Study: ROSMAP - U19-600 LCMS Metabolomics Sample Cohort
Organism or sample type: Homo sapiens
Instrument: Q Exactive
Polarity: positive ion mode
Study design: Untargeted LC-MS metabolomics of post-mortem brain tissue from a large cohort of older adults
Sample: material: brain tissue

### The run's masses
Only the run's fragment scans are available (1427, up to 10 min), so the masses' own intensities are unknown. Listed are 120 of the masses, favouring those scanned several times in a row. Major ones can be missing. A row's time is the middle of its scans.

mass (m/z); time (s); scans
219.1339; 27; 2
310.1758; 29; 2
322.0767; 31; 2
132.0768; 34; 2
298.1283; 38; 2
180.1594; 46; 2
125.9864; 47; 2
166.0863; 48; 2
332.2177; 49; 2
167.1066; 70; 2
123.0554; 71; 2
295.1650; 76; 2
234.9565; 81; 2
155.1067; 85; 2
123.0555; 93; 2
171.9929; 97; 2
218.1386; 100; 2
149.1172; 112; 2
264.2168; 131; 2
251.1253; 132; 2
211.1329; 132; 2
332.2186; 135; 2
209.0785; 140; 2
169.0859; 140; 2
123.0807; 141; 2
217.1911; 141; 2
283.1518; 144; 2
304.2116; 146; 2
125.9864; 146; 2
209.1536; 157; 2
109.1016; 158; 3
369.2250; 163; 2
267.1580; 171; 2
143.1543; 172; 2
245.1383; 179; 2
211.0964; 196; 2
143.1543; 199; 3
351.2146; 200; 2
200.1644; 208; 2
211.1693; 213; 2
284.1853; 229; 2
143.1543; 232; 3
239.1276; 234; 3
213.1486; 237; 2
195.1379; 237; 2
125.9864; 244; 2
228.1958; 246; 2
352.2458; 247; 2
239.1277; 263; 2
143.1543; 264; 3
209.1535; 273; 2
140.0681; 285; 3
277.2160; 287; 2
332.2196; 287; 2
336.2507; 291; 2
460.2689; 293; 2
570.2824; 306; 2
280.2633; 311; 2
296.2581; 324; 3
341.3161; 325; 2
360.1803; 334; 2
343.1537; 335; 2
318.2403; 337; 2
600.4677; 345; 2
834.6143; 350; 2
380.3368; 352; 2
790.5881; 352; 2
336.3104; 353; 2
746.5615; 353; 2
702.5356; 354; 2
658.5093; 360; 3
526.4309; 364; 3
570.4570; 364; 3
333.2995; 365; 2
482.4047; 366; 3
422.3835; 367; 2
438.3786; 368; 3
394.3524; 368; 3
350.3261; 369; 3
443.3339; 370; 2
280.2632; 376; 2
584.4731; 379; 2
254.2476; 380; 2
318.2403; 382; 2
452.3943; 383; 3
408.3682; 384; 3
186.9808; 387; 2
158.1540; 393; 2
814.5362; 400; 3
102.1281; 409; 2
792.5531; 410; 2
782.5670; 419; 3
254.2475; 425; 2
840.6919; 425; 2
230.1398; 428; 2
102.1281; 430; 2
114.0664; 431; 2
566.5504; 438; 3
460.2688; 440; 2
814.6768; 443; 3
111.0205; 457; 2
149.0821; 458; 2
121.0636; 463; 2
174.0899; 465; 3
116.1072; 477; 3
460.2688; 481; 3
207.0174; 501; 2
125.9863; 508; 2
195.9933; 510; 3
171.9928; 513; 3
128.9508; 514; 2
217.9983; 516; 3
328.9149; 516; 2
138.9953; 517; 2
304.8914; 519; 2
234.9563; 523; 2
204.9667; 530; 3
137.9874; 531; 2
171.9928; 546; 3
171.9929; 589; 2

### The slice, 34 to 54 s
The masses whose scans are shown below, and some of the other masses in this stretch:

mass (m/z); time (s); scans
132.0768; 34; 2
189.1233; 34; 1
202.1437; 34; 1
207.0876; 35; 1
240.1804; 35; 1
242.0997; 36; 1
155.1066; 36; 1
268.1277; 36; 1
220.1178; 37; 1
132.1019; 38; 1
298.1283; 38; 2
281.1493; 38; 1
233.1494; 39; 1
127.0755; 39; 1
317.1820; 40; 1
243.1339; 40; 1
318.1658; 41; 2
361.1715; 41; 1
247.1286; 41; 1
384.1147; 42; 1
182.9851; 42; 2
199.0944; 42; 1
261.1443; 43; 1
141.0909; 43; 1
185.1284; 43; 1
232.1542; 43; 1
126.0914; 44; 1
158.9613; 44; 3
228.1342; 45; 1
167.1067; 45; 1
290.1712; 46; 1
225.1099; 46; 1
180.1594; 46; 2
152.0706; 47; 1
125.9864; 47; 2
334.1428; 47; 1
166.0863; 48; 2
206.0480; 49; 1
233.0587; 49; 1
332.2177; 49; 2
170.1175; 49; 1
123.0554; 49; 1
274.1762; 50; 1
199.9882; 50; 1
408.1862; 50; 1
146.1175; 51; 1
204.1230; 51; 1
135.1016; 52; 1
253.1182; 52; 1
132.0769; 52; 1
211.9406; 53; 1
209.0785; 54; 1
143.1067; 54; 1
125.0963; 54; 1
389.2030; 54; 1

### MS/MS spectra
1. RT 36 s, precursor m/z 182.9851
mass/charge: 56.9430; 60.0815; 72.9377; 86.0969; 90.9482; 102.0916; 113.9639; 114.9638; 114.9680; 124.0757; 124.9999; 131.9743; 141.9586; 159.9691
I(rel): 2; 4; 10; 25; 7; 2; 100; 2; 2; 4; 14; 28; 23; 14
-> Likely inorganic or metal-containing ion. Estimated probability 0.80.

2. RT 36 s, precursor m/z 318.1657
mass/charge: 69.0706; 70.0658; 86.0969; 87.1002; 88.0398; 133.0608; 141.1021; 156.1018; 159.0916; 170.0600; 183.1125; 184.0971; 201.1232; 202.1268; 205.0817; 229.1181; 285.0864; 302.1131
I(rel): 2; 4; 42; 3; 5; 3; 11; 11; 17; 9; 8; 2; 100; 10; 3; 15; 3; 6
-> C13H24N3O6+; most likely C13H23N3O6 as [M+H]+. No structure assigned. Estimated probability 0.98.
Structure candidates for C13H23N3O6 [M+H]+, most likely first: Asp-Ile-Ala, CCC(C)C(NC(=O)C(N)CC(=O)O)C(=O)NC(C)C(=O)O: 0.30; Ile-Asp-Ala, CCC(C)C(N)C(=O)NC(CC(=O)O)C(=O)NC(C)C(=O)O: 0.04; not listed: 0.66

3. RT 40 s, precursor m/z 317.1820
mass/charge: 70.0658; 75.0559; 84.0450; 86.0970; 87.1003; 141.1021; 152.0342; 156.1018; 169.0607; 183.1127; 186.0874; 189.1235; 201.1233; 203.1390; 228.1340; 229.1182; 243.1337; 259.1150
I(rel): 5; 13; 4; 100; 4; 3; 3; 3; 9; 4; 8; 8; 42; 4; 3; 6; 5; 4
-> C13H25N4O5+; most likely C13H24N4O5 as [M+H]+. No structure assigned. Estimated probability 0.87.

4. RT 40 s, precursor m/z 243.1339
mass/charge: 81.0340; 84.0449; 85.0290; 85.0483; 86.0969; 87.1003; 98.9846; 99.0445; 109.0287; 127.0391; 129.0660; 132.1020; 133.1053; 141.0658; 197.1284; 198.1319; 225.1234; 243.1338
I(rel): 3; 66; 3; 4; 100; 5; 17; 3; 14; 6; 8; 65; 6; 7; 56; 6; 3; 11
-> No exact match. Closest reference: Pyroglutamylvaline, CC(C)C(NC(=O)C1CCC(=O)N1)C(=O)O ([M+H]+ 229.1183), shifted by +14.0157 (+CH2). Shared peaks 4, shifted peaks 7. That gives C11H18N2O4 ([M+H]+). Most simply one more CH2 (methylated form or homolog), position undetermined. The link is tentative.

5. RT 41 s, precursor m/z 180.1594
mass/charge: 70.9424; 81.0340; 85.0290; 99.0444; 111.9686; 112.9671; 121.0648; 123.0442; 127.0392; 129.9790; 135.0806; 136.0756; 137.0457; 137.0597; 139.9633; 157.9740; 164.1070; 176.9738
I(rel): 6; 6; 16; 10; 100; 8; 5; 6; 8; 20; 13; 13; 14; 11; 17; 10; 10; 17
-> Likely inorganic or metal-containing ion. A better scan would help confirm this. Estimated probability 0.78.

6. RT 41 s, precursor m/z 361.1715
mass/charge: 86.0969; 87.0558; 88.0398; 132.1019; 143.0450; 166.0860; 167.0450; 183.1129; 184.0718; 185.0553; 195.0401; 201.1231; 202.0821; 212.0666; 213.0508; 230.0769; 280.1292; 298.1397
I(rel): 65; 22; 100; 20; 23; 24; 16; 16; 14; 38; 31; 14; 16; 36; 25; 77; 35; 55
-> [M+H]+ of C14H24N4O7; a weak lead is Asp-Asn-Ile, CCC(C)C(NC(=O)C(CC(N)=O)NC(=O)C(N)CC(=O)O)C(=O)O or something close to it. Estimated probability 0.52.
Structure candidates for C14H24N4O7 [M+H]+, most likely first: Asp-Asn-Ile, CCC(C)C(NC(=O)C(CC(N)=O)NC(=O)C(N)CC(=O)O)C(=O)O: 0.41; Asn-Asp-Ile, CCC(C)C(NC(=O)C(CC(=O)O)NC(=O)C(N)CC(N)=O)C(=O)O: 0.03; Asp-Asn-Leu, CC(C)CC(NC(=O)C(CC(N)=O)NC(=O)C(N)CC(=O)O)C(=O)O: 0.03; not listed: 0.53

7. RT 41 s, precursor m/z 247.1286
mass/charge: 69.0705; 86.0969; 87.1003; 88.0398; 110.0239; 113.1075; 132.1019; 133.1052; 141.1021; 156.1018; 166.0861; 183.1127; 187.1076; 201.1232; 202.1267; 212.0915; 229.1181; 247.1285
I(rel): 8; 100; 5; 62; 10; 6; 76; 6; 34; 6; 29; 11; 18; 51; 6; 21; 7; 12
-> Precursor loses H2O + NH3 to 212.0915, CH2O2 to 201.1232, C2H4O2 to 187.1076, CH2O2 + H2O to 183.1127. C10H19N2O5+; most likely C10H18N2O5 as [M+H]+. No structure assigned. Estimated probability 0.97.
Structure candidates for C10H18N2O5 [M+H]+, most likely first: Asp-Ile, CCC(C)C(NC(=O)C(N)CC(=O)O)C(=O)O: 0.23; aspartylleucine, CC(C)CC(NC(=O)C(N)CC(=O)O)C(=O)O: 0.15; not listed: 0.62

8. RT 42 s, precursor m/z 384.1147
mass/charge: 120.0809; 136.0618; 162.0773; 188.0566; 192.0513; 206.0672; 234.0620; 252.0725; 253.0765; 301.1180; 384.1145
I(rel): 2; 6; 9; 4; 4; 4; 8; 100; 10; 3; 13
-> C14H17N5O8, seen as [M+H]+. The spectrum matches S-N6-succinyladenosine, OC(=O)CC(Nc1ncnc2c1ncn2C1OC(CO)C(O)C1O)C(=O)O (MSI level 2).

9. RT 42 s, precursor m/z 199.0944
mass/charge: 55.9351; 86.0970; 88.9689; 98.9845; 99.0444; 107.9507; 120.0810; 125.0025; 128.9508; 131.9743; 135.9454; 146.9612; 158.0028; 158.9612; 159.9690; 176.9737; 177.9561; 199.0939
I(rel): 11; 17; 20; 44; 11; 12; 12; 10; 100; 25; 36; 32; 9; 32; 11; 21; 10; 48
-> Fragments with one fitting formula: 120.0810 C8H10N+.

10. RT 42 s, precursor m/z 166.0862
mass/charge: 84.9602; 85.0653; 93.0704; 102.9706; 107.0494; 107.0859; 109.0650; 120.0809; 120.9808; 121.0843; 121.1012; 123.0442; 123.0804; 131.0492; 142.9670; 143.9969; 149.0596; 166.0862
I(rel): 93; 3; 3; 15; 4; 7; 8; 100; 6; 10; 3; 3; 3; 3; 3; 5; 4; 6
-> Precursor loses CH2O2 to 120.0809. [M+H]+ of C9H11NO2, probably Phenylalanine, NC(Cc1ccccc1)C(=O)O. Some main peaks are unassigned, so the spectrum may be mixed.

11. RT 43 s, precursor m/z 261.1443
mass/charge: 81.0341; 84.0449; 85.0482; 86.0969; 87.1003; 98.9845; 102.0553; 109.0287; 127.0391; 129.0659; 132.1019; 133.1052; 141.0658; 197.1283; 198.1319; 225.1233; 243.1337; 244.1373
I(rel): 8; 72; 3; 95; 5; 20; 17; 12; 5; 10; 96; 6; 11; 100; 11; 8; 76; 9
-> Precursor loses H2O to 243.1337, CH2O2 + H2O to 197.1283, C5H7NO3 to 132.1019. [M+H]+ of C11H20N2O5; a weak lead is Glu-Leu, CC(C)CC(NC(=O)C(N)CCC(=O)O)C(=O)O or something close to it. Estimated probability 0.52.
Structure candidates for C11H20N2O5 [M+H]+, most likely first: Glu-Leu, CC(C)CC(NC(=O)C(N)CCC(=O)O)C(=O)O: 0.41; not listed: 0.59

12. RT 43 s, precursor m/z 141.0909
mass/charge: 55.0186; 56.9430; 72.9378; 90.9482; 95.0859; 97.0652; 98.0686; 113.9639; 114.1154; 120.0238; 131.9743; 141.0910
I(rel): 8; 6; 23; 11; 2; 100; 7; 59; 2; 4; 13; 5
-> Composition C8H13O2+; not identified further. Some main peaks are unassigned, so the spectrum may be mixed.

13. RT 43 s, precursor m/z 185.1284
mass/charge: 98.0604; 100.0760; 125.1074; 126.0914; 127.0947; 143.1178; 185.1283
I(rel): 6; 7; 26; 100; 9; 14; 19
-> Composition C9H17N2O2+; not identified further. Estimated probability 1.00.

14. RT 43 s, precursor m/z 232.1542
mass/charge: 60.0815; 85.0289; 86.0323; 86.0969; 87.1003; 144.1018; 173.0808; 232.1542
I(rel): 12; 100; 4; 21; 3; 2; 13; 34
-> CAR 4:0, C11H21NO4, [M+H]+ (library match).

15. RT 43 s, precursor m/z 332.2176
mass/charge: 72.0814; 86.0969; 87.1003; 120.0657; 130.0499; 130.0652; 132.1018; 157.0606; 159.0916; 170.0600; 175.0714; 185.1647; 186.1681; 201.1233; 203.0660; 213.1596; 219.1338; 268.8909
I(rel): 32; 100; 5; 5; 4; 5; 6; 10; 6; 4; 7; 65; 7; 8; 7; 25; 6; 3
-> C15H30N3O5+; most likely C15H29N3O5 as [M+H]+. No structure assigned. Estimated probability 0.96.
Structure candidates for C15H29N3O5 [M+H]+, most likely first: Leu-Val-Thr, CC(C)CC(N)C(=O)NC(C(=O)NC(C(=O)O)C(C)O)C(C)C: 0.09; Ile-Val-Thr, CCC(C)C(N)C(=O)NC(C(=O)NC(C(=O)O)C(C)O)C(C)C: 0.03; not listed: 0.88

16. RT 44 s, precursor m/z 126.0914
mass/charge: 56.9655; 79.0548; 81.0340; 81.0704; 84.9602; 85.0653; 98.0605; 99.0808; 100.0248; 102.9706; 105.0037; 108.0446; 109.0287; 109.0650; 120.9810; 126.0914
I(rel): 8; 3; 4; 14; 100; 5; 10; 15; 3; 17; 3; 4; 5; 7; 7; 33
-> Precursor loses HCN to 99.0808, C2H4 to 98.0605, CH3NO to 81.0704. Composition C7H12NO+; not identified further. May be an in-source fragment. Some main peaks are unassigned, so the spectrum may be mixed.

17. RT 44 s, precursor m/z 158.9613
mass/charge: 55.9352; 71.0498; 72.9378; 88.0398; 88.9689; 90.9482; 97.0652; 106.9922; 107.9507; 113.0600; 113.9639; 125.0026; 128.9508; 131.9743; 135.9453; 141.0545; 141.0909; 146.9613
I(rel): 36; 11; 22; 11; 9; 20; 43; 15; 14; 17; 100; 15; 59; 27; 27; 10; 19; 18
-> Likely inorganic or metal-containing ion. Estimated probability 0.80.

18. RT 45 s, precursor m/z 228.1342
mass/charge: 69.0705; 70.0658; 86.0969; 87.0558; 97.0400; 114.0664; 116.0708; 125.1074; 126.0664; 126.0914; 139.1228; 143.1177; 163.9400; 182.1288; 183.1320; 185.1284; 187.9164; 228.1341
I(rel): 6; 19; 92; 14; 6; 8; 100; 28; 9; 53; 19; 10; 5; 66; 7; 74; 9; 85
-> C10H18N3O3+; most likely C10H17N3O3 as [M+H]+. No structure assigned. Estimated probability 0.94.

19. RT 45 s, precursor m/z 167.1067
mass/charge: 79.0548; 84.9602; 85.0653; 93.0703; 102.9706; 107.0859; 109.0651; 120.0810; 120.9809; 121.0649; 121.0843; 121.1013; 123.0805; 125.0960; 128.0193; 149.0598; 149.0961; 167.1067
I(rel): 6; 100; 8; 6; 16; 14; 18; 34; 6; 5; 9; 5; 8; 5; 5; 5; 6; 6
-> Precursor loses C2H4O2 to 107.0859. Fragments with one fitting formula: 123.0805 C8H11O+, 120.0810 C8H10N+, 109.0651 C7H9O+, 107.0859 C8H11+, 85.0653 C5H9O+. Possible markers: 120.0810 (phenylalanine immonium).

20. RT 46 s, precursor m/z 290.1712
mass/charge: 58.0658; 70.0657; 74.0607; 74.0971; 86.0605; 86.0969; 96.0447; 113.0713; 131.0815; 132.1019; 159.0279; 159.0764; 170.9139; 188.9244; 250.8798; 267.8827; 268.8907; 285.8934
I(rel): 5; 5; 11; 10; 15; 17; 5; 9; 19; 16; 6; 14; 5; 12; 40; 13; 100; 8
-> C12H24N3O5+; most likely C12H23N3O5 as [M+H]+. No structure assigned. Some main peaks are unassigned, so the spectrum may be mixed.

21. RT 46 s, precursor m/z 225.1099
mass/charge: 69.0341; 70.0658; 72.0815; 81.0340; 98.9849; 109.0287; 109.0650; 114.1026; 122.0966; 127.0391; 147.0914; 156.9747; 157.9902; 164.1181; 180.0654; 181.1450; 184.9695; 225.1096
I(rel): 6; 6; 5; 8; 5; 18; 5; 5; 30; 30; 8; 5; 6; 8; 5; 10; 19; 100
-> Fragments with one fitting formula: 164.1181 C9H14N3+, 122.0966 C8H12N+, 114.1026 C5H12N3+.

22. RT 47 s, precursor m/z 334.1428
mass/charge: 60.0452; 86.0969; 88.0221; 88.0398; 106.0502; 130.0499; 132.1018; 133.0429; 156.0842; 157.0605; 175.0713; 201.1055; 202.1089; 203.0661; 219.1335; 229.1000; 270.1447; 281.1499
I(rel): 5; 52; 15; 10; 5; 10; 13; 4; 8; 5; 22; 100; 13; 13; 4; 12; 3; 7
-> Ion formula probably C13H24N3O5S+. Estimated probability 0.55.

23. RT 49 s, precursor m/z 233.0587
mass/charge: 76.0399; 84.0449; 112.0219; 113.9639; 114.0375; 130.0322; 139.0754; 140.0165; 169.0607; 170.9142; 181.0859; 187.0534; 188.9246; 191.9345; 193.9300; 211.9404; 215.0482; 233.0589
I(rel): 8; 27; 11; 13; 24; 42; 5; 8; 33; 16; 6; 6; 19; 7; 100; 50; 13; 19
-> Precursor loses H2O to 215.0482. Ion formula probably C8H13N2O4S+. This ion alone may not settle the call. Some main peaks are unassigned, so the spectrum may be mixed.

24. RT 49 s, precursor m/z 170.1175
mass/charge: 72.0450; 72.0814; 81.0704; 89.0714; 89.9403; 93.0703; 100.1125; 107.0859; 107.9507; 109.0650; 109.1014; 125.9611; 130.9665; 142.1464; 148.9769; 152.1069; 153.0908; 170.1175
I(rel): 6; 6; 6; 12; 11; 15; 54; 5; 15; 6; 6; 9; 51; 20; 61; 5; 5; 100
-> Ion formula probably C9H16NO2+. Some main peaks are unassigned, so the spectrum may be mixed.

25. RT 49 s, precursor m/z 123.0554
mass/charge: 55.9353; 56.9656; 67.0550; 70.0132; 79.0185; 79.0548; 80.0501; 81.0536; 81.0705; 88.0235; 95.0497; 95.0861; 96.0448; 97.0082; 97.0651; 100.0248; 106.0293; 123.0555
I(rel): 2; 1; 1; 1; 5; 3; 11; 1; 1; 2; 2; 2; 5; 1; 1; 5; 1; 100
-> Precursor loses HCN to 96.0448, HNCO to 80.0501. [M+H]+ of C6H6N2O, probably Nicotinamide, NC(=O)c1cccnc1. Estimated probability 0.86.
Structure candidates for C6H6N2O [M+H]+, most likely first: Nicotinamide, NC(=O)c1cccnc1: 0.86; not listed: 0.14

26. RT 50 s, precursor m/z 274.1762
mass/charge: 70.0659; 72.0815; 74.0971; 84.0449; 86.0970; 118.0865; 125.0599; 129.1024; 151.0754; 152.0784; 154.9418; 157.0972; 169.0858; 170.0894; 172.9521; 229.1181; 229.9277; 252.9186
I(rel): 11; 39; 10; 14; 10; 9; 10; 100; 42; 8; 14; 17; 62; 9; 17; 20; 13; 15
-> Precursor loses C2H7N to 229.1181. C12H24N3O4+; most likely C12H23N3O4 as [M+H]+. No structure assigned. A better scan would help confirm this. Estimated probability 0.85.
Structure candidates for C12H23N3O4 [M+H]+, most likely first: Gly-Val-Val, CC(C)C(NC(=O)C(NC(=O)CN)C(C)C)C(=O)O: 0.37; Val-Gly-Val, CC(C)C(N)C(=O)NCC(=O)NC(C(=O)O)C(C)C: 0.04; not listed: 0.59

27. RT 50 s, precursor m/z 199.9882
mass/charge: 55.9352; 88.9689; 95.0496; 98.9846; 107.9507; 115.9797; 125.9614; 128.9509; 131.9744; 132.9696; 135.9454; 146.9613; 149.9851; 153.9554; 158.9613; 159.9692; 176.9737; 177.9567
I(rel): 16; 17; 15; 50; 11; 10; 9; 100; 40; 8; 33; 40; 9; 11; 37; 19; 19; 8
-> Likely inorganic or metal-containing ion. Estimated probability 0.80.

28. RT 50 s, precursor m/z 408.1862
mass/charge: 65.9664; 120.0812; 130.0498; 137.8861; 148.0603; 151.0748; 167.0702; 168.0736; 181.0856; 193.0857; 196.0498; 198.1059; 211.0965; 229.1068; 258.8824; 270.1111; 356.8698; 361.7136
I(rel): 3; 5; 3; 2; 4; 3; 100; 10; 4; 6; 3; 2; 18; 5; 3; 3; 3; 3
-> [M+NH4]+ of C17H26O10; a weak lead is COc1cc(CC(O)CO)cc(OC)c1OC1OC(CO)C(O)C(O)C1O or something close to it. Estimated probability 0.51.

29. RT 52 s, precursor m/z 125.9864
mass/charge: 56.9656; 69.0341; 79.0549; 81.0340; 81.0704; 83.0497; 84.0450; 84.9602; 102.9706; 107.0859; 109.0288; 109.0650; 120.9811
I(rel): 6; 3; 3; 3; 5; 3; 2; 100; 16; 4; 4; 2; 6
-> Reads as calcium adduct ion (CaC3H4NO2+). Estimated probability 0.65.

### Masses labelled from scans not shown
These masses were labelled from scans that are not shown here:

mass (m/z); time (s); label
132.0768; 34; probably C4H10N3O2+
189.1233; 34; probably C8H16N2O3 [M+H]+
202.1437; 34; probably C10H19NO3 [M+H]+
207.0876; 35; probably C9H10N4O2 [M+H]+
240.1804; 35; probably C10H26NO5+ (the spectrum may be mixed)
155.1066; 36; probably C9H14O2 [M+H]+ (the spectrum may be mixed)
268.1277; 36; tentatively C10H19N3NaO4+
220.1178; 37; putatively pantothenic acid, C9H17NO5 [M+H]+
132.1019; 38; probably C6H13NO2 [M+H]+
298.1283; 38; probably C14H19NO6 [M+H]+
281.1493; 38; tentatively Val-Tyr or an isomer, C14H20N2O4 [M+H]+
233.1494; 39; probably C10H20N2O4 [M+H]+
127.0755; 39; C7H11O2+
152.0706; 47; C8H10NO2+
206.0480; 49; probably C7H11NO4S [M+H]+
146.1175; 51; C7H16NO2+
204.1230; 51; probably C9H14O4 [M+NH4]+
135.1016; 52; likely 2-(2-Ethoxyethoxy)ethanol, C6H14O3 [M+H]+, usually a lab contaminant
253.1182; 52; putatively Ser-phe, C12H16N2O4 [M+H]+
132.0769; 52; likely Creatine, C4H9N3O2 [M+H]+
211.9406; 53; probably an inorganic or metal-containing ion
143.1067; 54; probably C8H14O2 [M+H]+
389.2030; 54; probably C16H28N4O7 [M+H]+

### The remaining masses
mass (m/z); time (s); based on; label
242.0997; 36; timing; probably [M+Na]+ of the molecule that gives 220.1178 (putatively pantothenic acid)
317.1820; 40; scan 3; probably C13H24N4O5 [M+H]+
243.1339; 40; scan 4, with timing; probably [M+H-H2O]+ of the molecule that gives 261.1443 (tentatively Glu-Leu or an isomer)
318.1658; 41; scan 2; probably C13H23N3O6 [M+H]+
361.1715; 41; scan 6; tentatively Asp-Asn-Ile or an isomer, C14H24N4O7 [M+H]+
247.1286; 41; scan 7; probably C10H18N2O5 [M+H]+
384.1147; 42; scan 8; putatively S-N6-succinyladenosine, C14H17N5O8 [M+H]+
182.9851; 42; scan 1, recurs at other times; probably an inorganic or metal-containing ion (perhaps background, or a peak's tail)
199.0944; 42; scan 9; not assigned
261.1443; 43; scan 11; tentatively Glu-Leu or an isomer, C11H20N2O5 [M+H]+
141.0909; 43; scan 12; probably C8H13O2+ (the spectrum may be mixed)
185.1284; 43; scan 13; C9H17N2O2+
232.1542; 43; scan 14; putatively CAR 4:0, C11H21NO4 [M+H]+
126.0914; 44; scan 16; probably C7H12NO+ (the spectrum may be mixed)
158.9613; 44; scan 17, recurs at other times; probably an inorganic or metal-containing ion (perhaps background, or a peak's tail)
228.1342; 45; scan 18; probably C10H17N3O3 [M+H]+
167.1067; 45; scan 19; not assigned
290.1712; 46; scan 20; probably C12H23N3O5 [M+H]+ (the spectrum may be mixed)
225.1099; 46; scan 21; not assigned
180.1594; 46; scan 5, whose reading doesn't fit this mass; not assigned
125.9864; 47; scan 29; probably a calcium adduct ion
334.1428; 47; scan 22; tentatively C13H24N3O5S+
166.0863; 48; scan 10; likely Phenylalanine, C9H11NO2 [M+H]+ (the spectrum may be mixed)
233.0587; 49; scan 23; tentatively C8H13N2O4S+ (the spectrum may be mixed)
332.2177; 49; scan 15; probably C15H29N3O5 [M+H]+
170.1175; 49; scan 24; tentatively C9H16NO2+ (the spectrum may be mixed)
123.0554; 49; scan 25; likely Nicotinamide, C6H6N2O [M+H]+
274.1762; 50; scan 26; probably C12H23N3O4 [M+H]+
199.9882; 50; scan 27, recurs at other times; probably an inorganic or metal-containing ion (perhaps background, or a peak's tail)
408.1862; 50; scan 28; tentatively COc1cc(CC(O)CO)cc(OC)c1OC1OC(CO)C(O)C(O)C1O or an isomer, C17H26O10 [M+NH4]+
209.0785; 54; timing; probably [M+Na]+ of the molecule that gives 204.1230 (C9H14O4)
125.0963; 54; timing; probably [M+H-H2O]+ of the molecule that gives 143.1067 (C8H14O2)

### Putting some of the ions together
- At 37 s, 2 masses probably come from one molecule, putatively pantothenic acid (C9H17NO5): 220.1178 [M+H]+ and 242.0997 [M+Na]+.
- At 43 s, 2 masses probably come from one molecule, tentatively Glu-Leu or an isomer (C11H20N2O5): 261.1443 [M+H]+ and 243.1339 [M+H-H2O]+.
- At 51 s, 2 masses probably come from one molecule, C9H14O4: 204.1230 [M+NH4]+ and 209.0785 [M+Na]+.
- At 54 s, 2 masses probably come from one molecule, C8H14O2: 143.1067 [M+H]+ and 125.0963 [M+H-H2O]+.